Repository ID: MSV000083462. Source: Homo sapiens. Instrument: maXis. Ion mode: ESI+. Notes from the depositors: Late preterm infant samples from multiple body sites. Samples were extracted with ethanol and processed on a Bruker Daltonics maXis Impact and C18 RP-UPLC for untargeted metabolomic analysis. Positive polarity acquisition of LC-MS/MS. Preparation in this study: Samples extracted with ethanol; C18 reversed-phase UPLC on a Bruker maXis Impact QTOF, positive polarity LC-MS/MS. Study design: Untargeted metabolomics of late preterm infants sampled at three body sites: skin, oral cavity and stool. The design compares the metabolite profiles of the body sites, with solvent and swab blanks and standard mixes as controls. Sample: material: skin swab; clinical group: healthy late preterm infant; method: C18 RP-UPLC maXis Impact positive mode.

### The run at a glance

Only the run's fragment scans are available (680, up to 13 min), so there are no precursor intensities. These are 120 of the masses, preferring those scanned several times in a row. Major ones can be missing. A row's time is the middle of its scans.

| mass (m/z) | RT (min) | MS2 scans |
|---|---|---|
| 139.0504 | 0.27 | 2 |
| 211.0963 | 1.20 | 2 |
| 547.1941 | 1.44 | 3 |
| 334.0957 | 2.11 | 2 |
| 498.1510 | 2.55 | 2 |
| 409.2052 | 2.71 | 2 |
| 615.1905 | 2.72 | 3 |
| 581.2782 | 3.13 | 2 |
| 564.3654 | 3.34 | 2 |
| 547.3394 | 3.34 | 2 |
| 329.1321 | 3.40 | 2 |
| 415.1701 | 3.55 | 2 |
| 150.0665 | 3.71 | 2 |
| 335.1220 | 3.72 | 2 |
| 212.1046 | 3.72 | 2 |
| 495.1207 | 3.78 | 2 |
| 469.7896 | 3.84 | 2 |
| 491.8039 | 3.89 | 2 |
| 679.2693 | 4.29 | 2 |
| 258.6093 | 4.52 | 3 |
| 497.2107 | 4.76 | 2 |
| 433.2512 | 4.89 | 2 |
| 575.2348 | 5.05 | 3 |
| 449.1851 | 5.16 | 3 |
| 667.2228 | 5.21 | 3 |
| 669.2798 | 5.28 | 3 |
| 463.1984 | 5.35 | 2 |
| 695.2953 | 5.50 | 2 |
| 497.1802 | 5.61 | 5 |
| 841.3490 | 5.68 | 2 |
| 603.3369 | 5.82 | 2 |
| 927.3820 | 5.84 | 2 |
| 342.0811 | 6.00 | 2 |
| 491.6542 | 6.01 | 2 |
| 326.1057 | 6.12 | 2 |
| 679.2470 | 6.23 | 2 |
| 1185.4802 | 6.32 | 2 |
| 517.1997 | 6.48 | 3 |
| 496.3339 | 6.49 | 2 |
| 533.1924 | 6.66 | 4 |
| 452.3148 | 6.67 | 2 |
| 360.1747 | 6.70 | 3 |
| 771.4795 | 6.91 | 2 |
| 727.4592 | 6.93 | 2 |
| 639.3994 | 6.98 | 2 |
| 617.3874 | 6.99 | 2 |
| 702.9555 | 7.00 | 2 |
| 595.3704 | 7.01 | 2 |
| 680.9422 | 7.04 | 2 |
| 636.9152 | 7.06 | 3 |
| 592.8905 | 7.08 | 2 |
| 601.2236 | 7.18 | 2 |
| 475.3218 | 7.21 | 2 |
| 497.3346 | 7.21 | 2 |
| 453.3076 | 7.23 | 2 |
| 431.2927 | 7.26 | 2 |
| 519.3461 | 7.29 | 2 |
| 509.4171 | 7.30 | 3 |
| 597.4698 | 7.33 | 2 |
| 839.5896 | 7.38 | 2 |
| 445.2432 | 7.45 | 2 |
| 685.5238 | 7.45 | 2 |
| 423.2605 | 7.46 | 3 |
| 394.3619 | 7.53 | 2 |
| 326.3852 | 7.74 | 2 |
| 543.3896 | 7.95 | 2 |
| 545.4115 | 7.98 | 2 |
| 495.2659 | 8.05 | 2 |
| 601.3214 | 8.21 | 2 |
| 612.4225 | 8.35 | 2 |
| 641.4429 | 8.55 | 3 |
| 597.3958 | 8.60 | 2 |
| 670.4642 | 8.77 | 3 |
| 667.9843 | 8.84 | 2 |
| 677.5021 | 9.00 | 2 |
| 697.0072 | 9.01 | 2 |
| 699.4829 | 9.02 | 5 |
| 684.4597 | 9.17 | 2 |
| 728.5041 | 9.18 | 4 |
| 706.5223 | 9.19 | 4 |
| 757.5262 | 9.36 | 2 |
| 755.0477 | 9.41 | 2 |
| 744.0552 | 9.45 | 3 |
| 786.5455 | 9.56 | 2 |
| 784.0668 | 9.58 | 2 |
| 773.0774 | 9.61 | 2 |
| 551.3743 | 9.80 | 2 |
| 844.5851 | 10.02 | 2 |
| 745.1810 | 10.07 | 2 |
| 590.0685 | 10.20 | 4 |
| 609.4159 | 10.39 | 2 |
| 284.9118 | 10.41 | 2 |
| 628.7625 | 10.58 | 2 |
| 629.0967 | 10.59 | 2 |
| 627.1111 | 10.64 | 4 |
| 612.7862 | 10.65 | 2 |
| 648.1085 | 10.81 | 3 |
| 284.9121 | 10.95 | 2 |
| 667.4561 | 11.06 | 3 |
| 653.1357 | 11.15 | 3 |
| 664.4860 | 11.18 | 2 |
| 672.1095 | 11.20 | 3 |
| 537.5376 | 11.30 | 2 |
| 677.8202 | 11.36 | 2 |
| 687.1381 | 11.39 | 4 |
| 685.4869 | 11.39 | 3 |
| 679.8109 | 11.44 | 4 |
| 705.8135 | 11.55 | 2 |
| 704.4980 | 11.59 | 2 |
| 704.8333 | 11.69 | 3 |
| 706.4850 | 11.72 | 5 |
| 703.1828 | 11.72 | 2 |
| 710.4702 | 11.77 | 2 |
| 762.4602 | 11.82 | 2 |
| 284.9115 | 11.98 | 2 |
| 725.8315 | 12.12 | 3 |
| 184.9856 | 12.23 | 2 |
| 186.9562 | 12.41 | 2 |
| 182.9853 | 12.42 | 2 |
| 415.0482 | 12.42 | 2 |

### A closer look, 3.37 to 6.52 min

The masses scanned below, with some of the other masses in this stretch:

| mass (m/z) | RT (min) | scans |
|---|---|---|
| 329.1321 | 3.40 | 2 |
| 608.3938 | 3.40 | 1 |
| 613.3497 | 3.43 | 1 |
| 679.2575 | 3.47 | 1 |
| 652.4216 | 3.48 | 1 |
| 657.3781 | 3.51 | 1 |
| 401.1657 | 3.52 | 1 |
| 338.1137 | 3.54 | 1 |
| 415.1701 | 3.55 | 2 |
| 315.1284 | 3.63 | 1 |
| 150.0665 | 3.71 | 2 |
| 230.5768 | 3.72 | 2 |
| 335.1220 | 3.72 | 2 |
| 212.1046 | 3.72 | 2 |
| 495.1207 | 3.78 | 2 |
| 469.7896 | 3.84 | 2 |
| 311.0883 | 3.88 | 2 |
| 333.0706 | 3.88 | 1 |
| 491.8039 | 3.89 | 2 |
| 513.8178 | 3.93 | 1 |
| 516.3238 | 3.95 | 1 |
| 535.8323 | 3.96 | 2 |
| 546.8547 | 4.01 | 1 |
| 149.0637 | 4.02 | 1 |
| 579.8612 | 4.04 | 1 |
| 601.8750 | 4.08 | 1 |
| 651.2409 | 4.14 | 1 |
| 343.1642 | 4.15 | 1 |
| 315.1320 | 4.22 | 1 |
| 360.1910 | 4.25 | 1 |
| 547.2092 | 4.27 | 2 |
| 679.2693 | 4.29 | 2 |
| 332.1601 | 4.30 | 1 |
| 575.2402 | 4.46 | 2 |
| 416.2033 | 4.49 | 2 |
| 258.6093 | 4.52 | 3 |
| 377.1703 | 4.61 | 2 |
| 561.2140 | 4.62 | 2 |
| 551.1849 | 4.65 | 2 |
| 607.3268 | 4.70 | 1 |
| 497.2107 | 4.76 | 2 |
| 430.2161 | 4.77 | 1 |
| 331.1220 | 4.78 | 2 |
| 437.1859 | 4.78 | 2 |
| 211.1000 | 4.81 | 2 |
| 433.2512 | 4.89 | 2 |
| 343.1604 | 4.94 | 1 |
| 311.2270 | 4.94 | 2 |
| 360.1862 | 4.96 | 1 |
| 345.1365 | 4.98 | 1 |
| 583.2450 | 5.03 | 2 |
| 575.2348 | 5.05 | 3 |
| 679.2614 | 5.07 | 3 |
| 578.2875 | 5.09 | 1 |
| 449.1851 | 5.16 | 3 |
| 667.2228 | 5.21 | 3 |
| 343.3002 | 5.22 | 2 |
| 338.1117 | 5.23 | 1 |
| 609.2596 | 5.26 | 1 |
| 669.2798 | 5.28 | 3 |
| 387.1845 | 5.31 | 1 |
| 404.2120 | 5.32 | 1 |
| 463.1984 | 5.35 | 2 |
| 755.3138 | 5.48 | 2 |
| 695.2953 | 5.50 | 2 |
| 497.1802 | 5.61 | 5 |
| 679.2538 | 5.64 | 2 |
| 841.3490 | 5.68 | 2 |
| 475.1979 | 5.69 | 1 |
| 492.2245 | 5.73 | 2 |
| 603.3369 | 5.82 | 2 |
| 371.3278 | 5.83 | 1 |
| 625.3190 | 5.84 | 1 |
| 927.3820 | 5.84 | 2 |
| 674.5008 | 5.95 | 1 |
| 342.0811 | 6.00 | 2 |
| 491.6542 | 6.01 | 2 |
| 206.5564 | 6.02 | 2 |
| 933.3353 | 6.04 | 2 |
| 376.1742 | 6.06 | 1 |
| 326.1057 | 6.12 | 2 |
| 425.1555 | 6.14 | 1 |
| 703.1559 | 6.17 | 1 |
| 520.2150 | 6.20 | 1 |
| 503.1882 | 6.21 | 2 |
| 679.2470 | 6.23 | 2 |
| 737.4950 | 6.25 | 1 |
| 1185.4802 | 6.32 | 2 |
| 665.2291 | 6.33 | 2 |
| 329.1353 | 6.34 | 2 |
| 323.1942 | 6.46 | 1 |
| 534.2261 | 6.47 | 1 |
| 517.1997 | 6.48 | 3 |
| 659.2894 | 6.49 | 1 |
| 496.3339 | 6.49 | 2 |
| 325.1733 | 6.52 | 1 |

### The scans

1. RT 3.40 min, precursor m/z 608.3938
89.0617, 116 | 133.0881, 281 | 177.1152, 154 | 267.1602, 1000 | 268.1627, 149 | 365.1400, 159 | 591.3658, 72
Best ion formula, uncertain: C26H58NO14+. This scan alone may not settle the call. Estimated probability 0.76.
Fragment ions:
- 89.0617: C4H9O2+
- 267.1602: C15H23O4+
- 591.3658: C26H55O14+

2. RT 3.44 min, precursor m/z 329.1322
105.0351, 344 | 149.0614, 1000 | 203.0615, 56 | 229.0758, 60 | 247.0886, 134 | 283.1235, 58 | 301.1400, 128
Neutral losses: CO to 301.1400. Ranked ion formulas (unconfirmed): C18H21N2O2S+, score 0.80. Top candidate: [M+H]+ of C18H20N2O2S. Under C18H21N2O2S+: fragments: 301.1400 C17H21N2OS+, 229.0758 C16H9N2+, 149.0614 C9H9O2+, 105.0351 C7H5O+. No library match.

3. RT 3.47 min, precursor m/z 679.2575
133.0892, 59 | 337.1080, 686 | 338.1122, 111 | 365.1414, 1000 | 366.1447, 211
Best ion formula, uncertain: C38H40NaO10+. This ion alone may not settle the call. Estimated probability 0.85.

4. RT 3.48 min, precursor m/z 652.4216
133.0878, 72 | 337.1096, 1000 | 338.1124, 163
Ranked ion formulas (unconfirmed): C39H58NO7+, score 0.22. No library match.

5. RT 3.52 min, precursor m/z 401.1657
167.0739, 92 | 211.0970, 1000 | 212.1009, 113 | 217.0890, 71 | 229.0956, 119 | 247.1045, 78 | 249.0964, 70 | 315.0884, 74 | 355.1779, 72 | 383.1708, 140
Ranked ion formulas (unconfirmed): C20H25N4O3S+, score 0.11. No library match.

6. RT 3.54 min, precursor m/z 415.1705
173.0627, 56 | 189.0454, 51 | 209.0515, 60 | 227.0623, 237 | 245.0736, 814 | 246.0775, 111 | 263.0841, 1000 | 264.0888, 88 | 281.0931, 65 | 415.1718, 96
Ranked ion formulas (unconfirmed): C22H27N2O4S+, score 0.34. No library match.

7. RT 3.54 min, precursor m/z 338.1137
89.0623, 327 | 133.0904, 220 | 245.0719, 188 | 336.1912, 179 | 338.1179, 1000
Best ion formula, uncertain: C23H16NO2+. Possibly formed in the source.

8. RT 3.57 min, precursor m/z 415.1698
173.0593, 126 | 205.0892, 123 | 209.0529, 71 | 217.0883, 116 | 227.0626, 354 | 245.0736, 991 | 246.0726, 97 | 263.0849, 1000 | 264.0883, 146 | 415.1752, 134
Ranked ion formulas (unconfirmed): C22H27N2O4S+, score 0.48. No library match.

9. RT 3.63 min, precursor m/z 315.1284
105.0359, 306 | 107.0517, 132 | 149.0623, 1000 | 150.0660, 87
Ranked ion formulas (unconfirmed): C16H19N4OS+, score 0.43. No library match.

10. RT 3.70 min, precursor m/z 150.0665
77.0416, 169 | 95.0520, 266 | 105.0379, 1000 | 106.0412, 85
Likely formula C7H7N3O ([M+H]+, ion C7H8N3O+). Much of the strong signal is not assigned to this ion.

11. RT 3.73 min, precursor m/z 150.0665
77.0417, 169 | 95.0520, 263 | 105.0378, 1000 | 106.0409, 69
Likely formula C7H7N3O ([M+H]+, ion C7H8N3O+). Much of the strong signal is not assigned to this ion.

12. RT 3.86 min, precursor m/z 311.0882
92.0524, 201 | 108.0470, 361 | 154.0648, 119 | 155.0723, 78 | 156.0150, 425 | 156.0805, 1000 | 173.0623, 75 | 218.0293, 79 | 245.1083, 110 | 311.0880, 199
Ranked ion formulas (unconfirmed): C14H19N2O2S2+, score 0.29. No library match.

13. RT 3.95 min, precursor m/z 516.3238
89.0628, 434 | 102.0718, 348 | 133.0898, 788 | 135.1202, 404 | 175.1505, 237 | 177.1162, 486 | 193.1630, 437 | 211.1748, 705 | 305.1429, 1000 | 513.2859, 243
Best ion formula, uncertain: C26H46NO9+. This scan alone may not settle the call.

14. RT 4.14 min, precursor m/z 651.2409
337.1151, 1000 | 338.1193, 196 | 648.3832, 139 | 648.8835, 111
Best ion formula, uncertain: C34H36N4NaO8+. Estimated probability 0.64.

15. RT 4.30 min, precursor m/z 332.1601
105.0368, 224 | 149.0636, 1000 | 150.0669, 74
Best ion formula, uncertain: C17H22N3O4+. This ion alone may not settle the call. Much of the strong signal is not assigned to this ion.

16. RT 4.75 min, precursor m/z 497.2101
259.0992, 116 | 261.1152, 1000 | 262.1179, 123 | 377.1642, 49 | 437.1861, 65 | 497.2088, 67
Ranked ion formulas (unconfirmed): C27H33N2O5S+, score 0.12. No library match.

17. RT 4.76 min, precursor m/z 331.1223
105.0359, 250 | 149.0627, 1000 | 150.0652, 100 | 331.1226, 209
Ranked ion formulas (unconfirmed): C16H19N4O2S+, score 0.62. Top candidate: [M+H]+ of C16H18N4O2S. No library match.

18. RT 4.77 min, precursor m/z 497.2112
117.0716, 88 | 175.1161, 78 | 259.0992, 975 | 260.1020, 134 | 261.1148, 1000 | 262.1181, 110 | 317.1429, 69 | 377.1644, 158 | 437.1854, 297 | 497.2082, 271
Ranked ion formulas (unconfirmed): C27H33N2O5S+, score 0.12. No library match.

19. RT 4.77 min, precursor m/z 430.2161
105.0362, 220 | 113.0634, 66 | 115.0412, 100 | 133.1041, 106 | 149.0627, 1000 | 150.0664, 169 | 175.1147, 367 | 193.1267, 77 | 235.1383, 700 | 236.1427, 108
Ranked ion formulas (unconfirmed): C23H32N3O3S+, score 0.31. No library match.

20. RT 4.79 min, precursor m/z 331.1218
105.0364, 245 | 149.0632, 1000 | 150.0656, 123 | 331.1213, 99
Best ion formula, uncertain: C18H19O6+. This scan alone may not settle the call. Much of the strong signal is not assigned to this ion.

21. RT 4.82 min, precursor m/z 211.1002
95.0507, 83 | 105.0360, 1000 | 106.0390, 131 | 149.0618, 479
Ranked ion formulas (unconfirmed): C8H19O4S+, score 0.24. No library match.

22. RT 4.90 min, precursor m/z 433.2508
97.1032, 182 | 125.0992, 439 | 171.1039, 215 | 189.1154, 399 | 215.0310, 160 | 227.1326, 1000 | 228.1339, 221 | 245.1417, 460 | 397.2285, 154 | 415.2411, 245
Neutral losses: H2O to 415.2411, 2 H2O to 397.2285. Fragments with one fitting formula: 97.1032 C7H13+. No formula scored well. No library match.

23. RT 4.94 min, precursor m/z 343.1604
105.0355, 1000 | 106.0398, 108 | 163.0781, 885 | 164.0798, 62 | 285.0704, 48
Best ion formula, uncertain: C20H24ClN2O+. This scan alone may not settle the call. Estimated probability 0.68.
Fragment ions:
- 105.0355: C7H5O+

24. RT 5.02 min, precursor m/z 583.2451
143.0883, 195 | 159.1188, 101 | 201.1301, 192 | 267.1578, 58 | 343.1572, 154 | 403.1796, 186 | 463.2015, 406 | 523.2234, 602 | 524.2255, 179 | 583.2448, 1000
Neutral losses: C2H4O2 to 523.2234, C6H12O6 to 403.1796. Ranked ion formulas (unconfirmed): C26H39N4O9S+, score 0.43. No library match.

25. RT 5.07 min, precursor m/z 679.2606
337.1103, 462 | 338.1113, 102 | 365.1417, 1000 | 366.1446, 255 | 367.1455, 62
Ranked ion formulas (unconfirmed): C33H43O15+, score 0.39. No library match.

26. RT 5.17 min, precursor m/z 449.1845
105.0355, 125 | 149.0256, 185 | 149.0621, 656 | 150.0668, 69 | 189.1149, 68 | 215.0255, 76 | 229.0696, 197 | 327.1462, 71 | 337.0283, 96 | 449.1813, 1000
Best ion formula, uncertain: C21H30NaO9+. This scan alone may not settle the call.

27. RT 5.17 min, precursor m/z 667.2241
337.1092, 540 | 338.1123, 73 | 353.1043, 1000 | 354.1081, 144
Ranked ion formulas (unconfirmed): C31H39O16+, score 0.62. Top candidate: [M+H]+ of C31H38O16. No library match.

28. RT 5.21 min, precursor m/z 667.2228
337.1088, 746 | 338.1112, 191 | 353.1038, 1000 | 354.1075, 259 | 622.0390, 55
Ranked ion formulas (unconfirmed): C31H39O16+, score 0.59; C29H40NaO16+, score 0.20. Top candidate: [M+H]+ of C31H38O16. Under C31H39O16+: assigned product ions: 353.1038 C20H17O6+, 337.1088 C20H17O5+. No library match.

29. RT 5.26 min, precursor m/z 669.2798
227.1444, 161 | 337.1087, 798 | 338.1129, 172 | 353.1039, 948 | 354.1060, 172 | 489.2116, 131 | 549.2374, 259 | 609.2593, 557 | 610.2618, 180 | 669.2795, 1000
Best ion formula, uncertain: C30H46NaO15+. Estimated probability 0.69.
Fragment ions:
- 227.1444: C16H19O+
- 489.2116: C24H34NaO9+
- 669.2795: C30H46NaO15+ precursor

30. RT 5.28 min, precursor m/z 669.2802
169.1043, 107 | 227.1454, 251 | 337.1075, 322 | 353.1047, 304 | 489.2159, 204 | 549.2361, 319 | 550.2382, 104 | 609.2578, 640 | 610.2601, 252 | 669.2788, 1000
Best ion formula, uncertain: C30H46NaO15+. This scan alone may not settle the call. Estimated probability 0.67.
Fragment ions:
- 227.1454: C16H19O+
- 669.2788: C30H46NaO15+ precursor

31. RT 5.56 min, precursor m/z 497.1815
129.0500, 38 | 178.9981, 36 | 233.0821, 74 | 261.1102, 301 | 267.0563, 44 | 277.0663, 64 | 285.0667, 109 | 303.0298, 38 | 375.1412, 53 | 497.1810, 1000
Likely formula C25H30O9 ([M+Na]+, ion C25H30NaO9+). Estimated probability 0.87. Likely class: Benzene and substituted derivatives. This scan alone may not settle the call.
Fragment ions:
- 233.0821: C13H13O4+
- 277.0663: C12H14NaO6+
- 497.1810: C25H30NaO9+ precursor

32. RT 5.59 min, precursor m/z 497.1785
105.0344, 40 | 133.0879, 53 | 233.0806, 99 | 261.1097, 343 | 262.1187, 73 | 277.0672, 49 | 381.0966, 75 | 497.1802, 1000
Likely formula C25H30O9 ([M+Na]+, ion C25H30NaO9+). Estimated probability 0.85. Likely class: Benzene and substituted derivatives.
Fragment ions:
- 105.0344: C7H5O+
- 133.0879: C6H13O3+
- 277.0672: C12H14NaO6+
- 381.0966: C19H18NaO7+
- 497.1802: C25H30NaO9+ precursor

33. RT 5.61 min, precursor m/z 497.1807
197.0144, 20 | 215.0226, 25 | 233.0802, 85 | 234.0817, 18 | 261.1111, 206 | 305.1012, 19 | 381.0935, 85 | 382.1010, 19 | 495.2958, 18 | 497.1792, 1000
Likely formula C25H30O9 ([M+Na]+, ion C25H30NaO9+). Estimated probability 0.87. Likely class: Benzene and substituted derivatives. This scan alone may not settle the call.
Fragment ions:
- 381.0935: C19H18NaO7+
- 497.1792: C25H30NaO9+ precursor

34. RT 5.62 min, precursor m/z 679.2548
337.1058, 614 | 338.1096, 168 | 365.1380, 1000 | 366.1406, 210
Ranked ion formulas (unconfirmed): C40H39O10+, score 0.16. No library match.

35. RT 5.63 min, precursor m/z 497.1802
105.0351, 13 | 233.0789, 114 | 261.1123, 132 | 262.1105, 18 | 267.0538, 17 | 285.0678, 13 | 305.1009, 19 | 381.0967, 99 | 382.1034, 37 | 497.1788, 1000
Likely formula C25H30O9 ([M+Na]+, ion C25H30NaO9+). This scan alone may not settle the call. Estimated probability 0.86.
Fragment ions:
- 105.0351: C7H5O+
- 381.0967: C19H18NaO7+
- 497.1788: C25H30NaO9+ precursor

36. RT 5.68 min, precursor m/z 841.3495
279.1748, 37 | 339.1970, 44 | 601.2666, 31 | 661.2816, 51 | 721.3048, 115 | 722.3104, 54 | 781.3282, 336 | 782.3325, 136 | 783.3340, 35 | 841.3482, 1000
Neutral losses: C2H4O2 to 781.3282, C6H12O6 to 661.2816. No formula scored well. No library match.

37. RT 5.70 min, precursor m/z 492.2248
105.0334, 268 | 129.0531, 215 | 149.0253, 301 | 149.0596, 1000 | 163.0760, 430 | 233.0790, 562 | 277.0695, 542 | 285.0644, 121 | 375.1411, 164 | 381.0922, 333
Likely formula C25H30O9 ([M+NH4]+, ion C25H34NO9+). Estimated probability 0.86. Likely class: Benzene and substituted derivatives. This ion alone may not settle the call.
Fragment ions:
- 105.0334: C7H5O+
- 129.0531: C6H9O3+
- 149.0253: C8H5O3+
- 149.0596: C9H9O2+
- 163.0760: C10H11O2+
- 233.0790: C13H13O4+
- 277.0695: C14H13O6+
- 375.1411: C20H23O7+

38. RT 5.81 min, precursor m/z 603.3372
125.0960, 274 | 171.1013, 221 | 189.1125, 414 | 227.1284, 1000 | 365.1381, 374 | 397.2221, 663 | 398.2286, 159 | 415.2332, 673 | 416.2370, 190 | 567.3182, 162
Best ion formula, uncertain: C30H51O12+. This ion alone may not settle the call. Estimated probability 0.89.
Fragment ions:
- 125.0960: C8H13O+
- 171.1013: C9H15O3+
- 189.1125: C9H17O4+
- 227.1284: C12H19O4+
- 397.2221: C21H33O7+
- 415.2332: C21H35O8+
- 567.3182: C30H47O10+

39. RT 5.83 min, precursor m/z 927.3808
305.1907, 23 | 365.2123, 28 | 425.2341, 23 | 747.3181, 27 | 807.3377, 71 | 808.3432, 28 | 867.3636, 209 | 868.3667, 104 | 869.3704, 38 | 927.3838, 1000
Neutral losses: C2H4O2 to 867.3636, C6H12O6 to 747.3181. No formula scored well. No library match.

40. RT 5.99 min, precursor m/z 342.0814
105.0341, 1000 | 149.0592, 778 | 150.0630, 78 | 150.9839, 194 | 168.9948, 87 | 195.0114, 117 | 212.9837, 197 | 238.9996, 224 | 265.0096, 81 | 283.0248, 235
Likely calcium adduct ion: CaC17H19N2OCl+. Estimated probability 0.55.

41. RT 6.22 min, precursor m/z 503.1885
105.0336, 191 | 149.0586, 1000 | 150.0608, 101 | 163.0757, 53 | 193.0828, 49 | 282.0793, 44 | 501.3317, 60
Likely formula C26H30O10 ([M+H]+, ion C26H31O10+). This scan alone may not settle the call. Estimated probability 0.72.
Chance of each structure for C26H30O10 [M+H]+:
- O=C(CCC(=O)OCCOCCOC(=O)c1ccccc1)OCCOCCOC(=O)c1ccccc1 (in silico), p=11%
- something else, p=89%
Fragment ions:
- 105.0336: C7H5O+
- 149.0586: C9H9O2+
- 163.0757: C10H11O2+

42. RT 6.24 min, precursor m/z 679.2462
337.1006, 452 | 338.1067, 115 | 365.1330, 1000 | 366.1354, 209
Likely formula C19H20O5 ([2M+Na]+, ion C38H40NaO10+). This ion alone may not settle the call. Estimated probability 0.75.

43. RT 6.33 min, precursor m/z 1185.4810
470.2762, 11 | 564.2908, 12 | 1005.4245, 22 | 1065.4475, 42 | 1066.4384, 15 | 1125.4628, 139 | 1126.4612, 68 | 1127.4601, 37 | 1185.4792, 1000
Neutral losses: C2H4O2 to 1125.4628, C6H12O6 to 1005.4245. No formula scored well. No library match.

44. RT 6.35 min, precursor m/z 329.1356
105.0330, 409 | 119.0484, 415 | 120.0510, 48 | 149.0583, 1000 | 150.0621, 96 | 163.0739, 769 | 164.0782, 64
Likely formula C19H20O5 ([M+H]+, ion C19H21O5+). Estimated probability 0.85. Likely class: Benzene and substituted derivatives. This scan alone may not settle the call.
Chance of each structure for C19H20O5 [M+H]+:
- 2-(2-benzoyloxyethoxy)ethyl 4-methylbenzoate, Cc1ccc(C(=O)OCCOCCOC(=O)c2ccccc2)cc1, p=48%
- something else, p=52%
Fragment ions:
- 105.0330: C7H5O+
- 119.0484: C8H7O+
- 149.0583: C9H9O2+
- 163.0739: C10H11O2+

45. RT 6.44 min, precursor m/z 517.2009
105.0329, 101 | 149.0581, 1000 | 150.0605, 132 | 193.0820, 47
Best ion formula, uncertain: C27H33O10+. This ion alone may not settle the call. Estimated probability 0.71.
Fragment ions:
- 105.0329: C7H5O+
- 149.0581: C9H9O2+

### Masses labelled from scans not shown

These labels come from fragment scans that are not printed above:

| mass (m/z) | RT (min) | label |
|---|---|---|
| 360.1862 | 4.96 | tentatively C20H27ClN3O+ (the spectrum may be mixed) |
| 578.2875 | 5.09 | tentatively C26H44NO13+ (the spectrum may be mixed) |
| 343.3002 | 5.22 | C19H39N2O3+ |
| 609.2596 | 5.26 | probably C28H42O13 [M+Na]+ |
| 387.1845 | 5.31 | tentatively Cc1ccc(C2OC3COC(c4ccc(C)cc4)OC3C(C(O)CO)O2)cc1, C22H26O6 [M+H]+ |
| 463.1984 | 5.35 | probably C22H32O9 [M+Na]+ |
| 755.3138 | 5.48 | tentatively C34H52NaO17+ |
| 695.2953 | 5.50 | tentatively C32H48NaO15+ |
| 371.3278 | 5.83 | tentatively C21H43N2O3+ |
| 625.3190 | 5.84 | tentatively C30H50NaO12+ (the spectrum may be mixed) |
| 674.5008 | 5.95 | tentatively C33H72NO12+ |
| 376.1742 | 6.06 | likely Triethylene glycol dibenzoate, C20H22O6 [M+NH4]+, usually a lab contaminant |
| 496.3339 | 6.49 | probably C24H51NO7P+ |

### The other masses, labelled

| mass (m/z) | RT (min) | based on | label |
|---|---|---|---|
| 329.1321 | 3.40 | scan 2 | unknown |
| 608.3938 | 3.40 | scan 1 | tentatively C26H58NO14+ |
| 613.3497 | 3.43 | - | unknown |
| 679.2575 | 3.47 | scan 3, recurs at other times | tentatively C38H40NaO10+ (perhaps background, or a peak's tail) |
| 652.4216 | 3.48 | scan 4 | unknown |
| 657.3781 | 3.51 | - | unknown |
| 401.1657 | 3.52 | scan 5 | unknown |
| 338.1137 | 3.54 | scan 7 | tentatively C23H16NO2+ |
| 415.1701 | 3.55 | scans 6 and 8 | unknown |
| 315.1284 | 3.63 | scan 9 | unknown |
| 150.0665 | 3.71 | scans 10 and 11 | probably C7H7N3O [M+H]+ (the spectrum may be mixed) |
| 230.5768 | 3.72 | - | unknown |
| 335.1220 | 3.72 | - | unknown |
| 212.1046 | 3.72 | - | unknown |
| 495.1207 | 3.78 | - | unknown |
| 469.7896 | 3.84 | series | likely a PEG-type polymer or detergent, in a series with steps of C2H4O |
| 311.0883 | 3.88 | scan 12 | unknown |
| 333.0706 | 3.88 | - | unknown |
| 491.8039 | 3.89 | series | likely a PEG-type polymer or detergent, in a series with steps of C2H4O |
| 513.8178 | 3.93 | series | likely a PEG-type polymer or detergent, in a series with steps of C2H4O |
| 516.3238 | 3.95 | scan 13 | tentatively C26H46NO9+ |
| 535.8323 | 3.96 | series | likely a PEG-type polymer or detergent, in a series with steps of C2H4O |
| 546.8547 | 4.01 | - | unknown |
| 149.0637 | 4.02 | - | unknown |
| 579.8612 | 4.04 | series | likely a PEG-type polymer or detergent, in a series with steps of C2H4O |
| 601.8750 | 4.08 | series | likely a PEG-type polymer or detergent, in a series with steps of C2H4O |
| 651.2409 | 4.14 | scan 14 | tentatively C34H36N4NaO8+ |
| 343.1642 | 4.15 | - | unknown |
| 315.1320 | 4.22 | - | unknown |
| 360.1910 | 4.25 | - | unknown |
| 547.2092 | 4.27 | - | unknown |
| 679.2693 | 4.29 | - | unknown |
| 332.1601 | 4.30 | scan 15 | tentatively C17H22N3O4+ (the spectrum may be mixed) |
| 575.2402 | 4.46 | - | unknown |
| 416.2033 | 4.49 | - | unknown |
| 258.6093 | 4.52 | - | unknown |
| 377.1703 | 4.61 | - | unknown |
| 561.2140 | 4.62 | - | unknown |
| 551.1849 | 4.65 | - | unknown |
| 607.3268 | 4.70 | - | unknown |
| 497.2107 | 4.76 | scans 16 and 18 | unknown |
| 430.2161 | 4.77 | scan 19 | unknown |
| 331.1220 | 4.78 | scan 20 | tentatively C18H19O6+ (the spectrum may be mixed) |
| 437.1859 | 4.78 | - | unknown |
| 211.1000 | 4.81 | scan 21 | unknown |
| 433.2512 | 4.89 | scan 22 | unknown |
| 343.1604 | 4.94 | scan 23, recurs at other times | tentatively C20H24ClN2O+ (perhaps background, or a peak's tail) |
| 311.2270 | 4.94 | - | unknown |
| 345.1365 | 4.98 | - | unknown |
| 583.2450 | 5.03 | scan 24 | unknown |
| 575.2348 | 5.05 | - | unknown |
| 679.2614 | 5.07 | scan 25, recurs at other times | unknown (perhaps background, or a peak's tail) |
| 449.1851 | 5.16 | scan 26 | tentatively C21H30NaO9+ |
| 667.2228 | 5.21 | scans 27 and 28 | unknown |
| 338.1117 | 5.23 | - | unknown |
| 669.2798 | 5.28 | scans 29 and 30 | tentatively C30H46NaO15+ |
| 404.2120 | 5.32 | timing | probably [M+NH4]+ of the molecule that gives 387.1845 (C22H26O6) |
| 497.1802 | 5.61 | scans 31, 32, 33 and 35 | probably C25H30O9 [M+Na]+ |
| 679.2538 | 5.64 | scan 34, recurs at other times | unknown (perhaps background, or a peak's tail) |
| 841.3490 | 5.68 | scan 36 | unknown |
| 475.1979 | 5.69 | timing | probably [M+H]+ of the molecule that gives 492.2245 (C25H30O9) |
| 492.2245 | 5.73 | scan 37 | probably C25H30O9 [M+NH4]+ |
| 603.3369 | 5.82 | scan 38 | tentatively C30H51O12+ |
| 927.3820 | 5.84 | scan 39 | unknown |
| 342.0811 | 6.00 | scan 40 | probably a calcium adduct ion |
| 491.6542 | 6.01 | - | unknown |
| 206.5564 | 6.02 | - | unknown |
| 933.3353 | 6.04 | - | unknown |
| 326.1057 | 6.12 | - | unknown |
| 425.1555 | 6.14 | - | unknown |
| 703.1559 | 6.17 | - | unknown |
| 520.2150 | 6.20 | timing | probably [M+NH4]+ of the molecule that gives 503.1882 (C26H30O10) |
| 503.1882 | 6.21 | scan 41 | probably C26H30O10 [M+H]+ |
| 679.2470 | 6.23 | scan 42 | probably C19H20O5 [2M+Na]+ |
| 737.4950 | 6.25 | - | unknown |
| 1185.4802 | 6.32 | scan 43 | unknown |
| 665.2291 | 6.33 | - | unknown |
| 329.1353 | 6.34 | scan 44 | probably C19H20O5 [M+H]+ |
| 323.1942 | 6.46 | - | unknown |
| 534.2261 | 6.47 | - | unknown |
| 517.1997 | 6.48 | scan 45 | tentatively C27H33O10+ |
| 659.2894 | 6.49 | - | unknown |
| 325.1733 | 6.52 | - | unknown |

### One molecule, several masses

- At 5.31 min, 2 masses probably come from one molecule, tentatively Cc1ccc(C2OC3COC(c4ccc(C)cc4)OC3C(C(O)CO)O2)cc1 (C22H26O6): 387.1845 [M+H]+ and 404.2120 [M+NH4]+.
- At 5.73 min, 2 masses probably come from one molecule, C25H30O9: 492.2245 [M+NH4]+ and 475.1979 [M+H]+.
- At 6.21 min, 2 masses probably come from one molecule, C26H30O10: 503.1882 [M+H]+ and 520.2150 [M+NH4]+.